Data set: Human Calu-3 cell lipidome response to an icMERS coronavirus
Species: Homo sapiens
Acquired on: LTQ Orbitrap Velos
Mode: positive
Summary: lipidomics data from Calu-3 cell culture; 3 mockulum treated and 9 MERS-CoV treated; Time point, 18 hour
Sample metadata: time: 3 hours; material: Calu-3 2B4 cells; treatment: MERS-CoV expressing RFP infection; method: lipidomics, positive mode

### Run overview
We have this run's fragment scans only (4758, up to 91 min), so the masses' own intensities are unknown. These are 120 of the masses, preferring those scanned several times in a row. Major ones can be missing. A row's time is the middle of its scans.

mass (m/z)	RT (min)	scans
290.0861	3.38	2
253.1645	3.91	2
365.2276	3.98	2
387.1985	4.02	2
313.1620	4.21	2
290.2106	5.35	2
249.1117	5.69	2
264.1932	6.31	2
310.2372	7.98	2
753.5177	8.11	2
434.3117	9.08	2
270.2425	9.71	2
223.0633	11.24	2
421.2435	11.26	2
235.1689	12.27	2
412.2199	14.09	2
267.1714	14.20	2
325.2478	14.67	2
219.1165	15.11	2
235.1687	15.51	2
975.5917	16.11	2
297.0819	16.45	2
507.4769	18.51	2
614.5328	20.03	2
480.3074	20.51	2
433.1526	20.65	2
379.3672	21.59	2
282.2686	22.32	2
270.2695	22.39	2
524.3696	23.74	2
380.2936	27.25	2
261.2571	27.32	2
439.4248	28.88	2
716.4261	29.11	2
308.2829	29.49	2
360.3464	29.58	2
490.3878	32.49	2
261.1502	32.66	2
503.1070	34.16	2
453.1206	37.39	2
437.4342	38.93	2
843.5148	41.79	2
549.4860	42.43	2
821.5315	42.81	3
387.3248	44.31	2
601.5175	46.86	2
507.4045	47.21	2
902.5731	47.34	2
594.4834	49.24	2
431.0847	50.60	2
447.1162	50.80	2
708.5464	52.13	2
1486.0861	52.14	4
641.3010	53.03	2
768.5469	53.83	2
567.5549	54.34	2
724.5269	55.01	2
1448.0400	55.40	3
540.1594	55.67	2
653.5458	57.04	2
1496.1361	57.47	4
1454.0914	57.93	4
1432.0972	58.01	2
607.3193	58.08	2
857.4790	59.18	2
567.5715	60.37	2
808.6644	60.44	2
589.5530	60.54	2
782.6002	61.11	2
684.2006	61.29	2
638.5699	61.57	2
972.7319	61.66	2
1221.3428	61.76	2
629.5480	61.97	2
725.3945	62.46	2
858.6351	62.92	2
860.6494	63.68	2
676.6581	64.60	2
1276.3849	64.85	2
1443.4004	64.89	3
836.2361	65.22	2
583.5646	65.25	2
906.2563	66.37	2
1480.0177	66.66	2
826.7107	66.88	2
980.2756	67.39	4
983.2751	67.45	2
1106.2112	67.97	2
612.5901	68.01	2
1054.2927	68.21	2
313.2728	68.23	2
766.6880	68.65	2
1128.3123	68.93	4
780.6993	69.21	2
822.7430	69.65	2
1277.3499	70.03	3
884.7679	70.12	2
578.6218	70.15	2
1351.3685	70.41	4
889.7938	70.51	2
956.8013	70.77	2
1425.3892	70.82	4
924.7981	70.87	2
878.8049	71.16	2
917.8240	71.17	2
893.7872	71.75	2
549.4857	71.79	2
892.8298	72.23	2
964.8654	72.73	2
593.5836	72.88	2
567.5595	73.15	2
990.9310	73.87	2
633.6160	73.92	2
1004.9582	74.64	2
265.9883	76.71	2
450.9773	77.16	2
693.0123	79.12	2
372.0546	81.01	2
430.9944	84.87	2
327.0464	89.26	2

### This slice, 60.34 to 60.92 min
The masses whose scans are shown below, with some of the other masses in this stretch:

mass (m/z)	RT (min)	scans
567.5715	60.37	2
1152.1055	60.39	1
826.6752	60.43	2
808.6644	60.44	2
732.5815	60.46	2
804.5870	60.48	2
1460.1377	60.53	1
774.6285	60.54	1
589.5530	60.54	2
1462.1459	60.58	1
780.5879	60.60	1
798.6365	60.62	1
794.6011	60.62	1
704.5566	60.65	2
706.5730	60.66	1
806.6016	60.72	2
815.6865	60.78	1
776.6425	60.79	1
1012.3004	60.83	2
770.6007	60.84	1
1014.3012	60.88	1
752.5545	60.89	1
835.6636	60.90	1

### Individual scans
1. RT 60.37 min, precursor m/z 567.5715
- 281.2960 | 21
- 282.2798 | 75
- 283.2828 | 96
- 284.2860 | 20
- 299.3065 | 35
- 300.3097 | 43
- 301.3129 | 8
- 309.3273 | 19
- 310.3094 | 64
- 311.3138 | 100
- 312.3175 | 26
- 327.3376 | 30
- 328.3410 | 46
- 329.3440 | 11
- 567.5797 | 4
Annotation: Composition C36H73N2O2+; not identified further. The selected precursor is its M+2 isotope peak.

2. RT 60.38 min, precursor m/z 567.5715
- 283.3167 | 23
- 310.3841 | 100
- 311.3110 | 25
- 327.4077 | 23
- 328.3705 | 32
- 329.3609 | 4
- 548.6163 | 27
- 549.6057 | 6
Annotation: Best ion formula, uncertain: C36H73N2O2+. The selected precursor is its M+2 isotope peak.

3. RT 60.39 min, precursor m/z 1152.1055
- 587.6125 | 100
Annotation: Best ion formula, uncertain: C72H144N4NaO4+. This ion alone may not settle the call.

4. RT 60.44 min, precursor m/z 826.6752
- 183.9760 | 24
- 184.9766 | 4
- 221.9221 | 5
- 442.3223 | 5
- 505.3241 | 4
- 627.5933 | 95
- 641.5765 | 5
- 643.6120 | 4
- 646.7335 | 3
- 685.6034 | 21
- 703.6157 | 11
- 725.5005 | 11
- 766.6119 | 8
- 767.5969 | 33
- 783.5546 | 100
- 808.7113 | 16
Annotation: Best ion formula, uncertain: C48H92NO9+. This scan alone may not settle the call.

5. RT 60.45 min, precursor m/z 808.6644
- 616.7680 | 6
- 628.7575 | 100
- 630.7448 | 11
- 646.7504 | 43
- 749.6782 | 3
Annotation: Composition C48H90NO8+; not identified further. This scan alone may not settle the call. Much of the strong signal is not assigned to this ion.

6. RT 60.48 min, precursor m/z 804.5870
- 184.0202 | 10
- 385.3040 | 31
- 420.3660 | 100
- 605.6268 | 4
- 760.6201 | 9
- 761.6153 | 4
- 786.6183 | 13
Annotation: Composition C47H83NO7P+; not identified further. This scan alone may not settle the call.

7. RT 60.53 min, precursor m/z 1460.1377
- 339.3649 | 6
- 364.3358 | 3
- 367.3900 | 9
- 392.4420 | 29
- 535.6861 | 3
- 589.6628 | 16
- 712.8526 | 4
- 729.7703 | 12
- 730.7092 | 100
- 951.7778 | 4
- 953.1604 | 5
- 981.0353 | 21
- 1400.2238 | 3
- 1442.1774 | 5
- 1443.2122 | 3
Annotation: Best ion formula, uncertain: C82H161N2O14P2+. This ion alone may not settle the call. Much of the strong signal is not assigned to this ion.

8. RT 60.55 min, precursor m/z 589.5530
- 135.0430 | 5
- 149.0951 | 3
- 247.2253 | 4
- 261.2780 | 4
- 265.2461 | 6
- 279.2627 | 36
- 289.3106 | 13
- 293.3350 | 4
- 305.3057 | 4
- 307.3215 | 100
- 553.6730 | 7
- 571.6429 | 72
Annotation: Composition C39H73O3+; not identified further. This scan alone may not settle the call.

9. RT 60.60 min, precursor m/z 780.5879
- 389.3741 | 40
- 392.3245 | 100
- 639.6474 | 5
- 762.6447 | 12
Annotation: Best ion formula, uncertain: C45H83NO7P+. Much of the strong signal is not assigned to this ion.

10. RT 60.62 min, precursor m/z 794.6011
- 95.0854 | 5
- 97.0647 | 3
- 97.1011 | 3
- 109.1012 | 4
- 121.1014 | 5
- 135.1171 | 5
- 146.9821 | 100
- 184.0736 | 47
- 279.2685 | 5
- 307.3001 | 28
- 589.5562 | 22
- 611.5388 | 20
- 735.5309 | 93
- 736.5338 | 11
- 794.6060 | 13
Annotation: Tentatively the lipid PC O-36:2 (C44H86NO7P, [M+Na]+).
Peaks:
- 794.6060 C44H86NNaO7P+ precursor
- 735.5309 C41H77NaO7P+
- 307.3001 C21H39O+
- 279.2685 C19H35O+
- 146.9821 C2H5NaO4P+
- 135.1171 C10H15+
- 121.1014 C9H13+
- 95.0854 C7H11+

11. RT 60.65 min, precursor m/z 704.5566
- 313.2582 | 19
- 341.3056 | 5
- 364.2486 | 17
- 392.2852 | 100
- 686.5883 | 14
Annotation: Composition C39H79NO7P+; not identified further. This scan alone may not settle the call. Much of the strong signal is not assigned to this ion.

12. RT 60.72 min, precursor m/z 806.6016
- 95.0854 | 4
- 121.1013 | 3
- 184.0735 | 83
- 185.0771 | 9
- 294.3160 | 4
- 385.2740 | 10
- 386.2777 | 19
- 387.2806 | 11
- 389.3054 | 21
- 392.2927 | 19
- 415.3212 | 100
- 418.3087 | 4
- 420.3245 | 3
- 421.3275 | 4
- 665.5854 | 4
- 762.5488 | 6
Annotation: Best ion formula, uncertain: C47H85NO7P+. This scan alone may not settle the call.
Peaks:
- 415.3212 C27H43O3+
- 392.2927 C20H43NO4P+
- 389.3054 C25H41O3+
- 385.2740 C25H37O3+
- 294.3160 C20H40N+
- 184.0735 C5H15NO4P+

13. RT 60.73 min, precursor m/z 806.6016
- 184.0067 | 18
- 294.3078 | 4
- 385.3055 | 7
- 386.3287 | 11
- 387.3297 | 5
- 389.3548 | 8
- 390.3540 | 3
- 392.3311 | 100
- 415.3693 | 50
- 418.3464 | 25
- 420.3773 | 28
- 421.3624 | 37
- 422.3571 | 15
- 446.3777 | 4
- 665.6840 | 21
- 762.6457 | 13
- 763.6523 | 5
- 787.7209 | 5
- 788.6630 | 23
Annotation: Composition C47H85NO7P+; not identified further. This scan alone may not settle the call.
Peaks:
- 446.3777 C25H53NO3P+
- 392.3311 C28H42N+

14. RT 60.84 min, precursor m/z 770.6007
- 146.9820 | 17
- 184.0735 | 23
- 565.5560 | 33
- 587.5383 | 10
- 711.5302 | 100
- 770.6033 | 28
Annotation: Best ion formula, uncertain: C42H86NNaO7P+.
Peaks:
- 770.6033 C42H86NNaO7P+ precursor
- 711.5302 C39H77NaO7P+
- 565.5560 C37H73O3+
- 146.9820 C2H5NaO4P+

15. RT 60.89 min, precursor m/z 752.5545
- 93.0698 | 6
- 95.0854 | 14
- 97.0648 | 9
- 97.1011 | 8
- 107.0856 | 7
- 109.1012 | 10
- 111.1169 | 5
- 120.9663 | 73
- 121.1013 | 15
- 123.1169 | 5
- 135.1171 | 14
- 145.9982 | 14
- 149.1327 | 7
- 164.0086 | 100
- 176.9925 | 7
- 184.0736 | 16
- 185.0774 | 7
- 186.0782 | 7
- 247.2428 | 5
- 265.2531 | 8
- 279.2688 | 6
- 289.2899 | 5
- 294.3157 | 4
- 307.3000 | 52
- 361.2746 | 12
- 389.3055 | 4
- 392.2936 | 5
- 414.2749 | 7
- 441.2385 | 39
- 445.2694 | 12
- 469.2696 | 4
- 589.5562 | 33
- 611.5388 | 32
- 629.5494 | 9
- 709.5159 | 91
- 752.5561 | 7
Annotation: Composition C41H80NNaO7P+; not identified further. Likely class: Glycerophospholipids. This ion alone may not settle the call.
Peaks:
- 752.5561 C41H80NNaO7P+ precursor
- 709.5159 C39H75NaO7P+
- 629.5494 C39H74NaO4+
- 611.5388 C39H72NaO3+
- 445.2694 C21H43NaO6P+
- 441.2385 C21H39NaO6P+
- 414.2749 C20H42NNaO4P+
- 389.3055 C25H41O3+
- 361.2746 C23H37O3+
- 307.3000 C21H39O+
- 294.3157 C20H40N+
- 289.2899 C21H37+
- 279.2688 C19H35O+
- 265.2531 C18H33O+
- 247.2428 C18H31+
- 176.9925 C3H7NaO5P+
- 164.0086 C2H8NNaO4P+
- 149.1327 C11H17+
- 145.9982 C2H6NNaO3P+
- 135.1171 C10H15+
- 123.1169 C9H15+
- 121.1013 C9H13+
- 111.1169 C8H15+
- 109.1012 C8H13+
- 107.0856 C8H11+
- 97.1011 C7H13+
- 97.0648 C6H9O+
- 95.0854 C7H11+
- 93.0698 C7H9+

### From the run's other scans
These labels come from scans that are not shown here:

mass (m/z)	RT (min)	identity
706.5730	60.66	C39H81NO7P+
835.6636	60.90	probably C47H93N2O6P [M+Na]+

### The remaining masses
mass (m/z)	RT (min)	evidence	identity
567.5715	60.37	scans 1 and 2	perhaps an isotope peak of C36H73N2O2+
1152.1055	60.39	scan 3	tentatively C72H144N4NaO4+
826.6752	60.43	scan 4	tentatively C48H92NO9+
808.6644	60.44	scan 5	probably C48H90NO8+ (the spectrum may be mixed)
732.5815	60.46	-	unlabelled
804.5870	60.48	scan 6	probably C47H83NO7P+
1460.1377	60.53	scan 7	tentatively C82H161N2O14P2+ (the spectrum may be mixed)
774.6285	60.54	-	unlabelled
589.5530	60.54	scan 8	probably C39H73O3+
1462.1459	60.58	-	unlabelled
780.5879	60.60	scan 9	tentatively C45H83NO7P+ (the spectrum may be mixed)
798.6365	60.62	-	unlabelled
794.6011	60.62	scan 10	tentatively PC O-36:2, C44H86NO7P [M+Na]+
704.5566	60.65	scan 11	probably C39H79NO7P+ (the spectrum may be mixed)
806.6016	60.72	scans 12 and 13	tentatively C47H85NO7P+
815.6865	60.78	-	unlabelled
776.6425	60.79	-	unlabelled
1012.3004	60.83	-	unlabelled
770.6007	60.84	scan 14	tentatively C42H86NNaO7P+
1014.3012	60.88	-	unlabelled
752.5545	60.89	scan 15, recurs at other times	probably C41H80NNaO7P+ (perhaps background, or a peak's tail)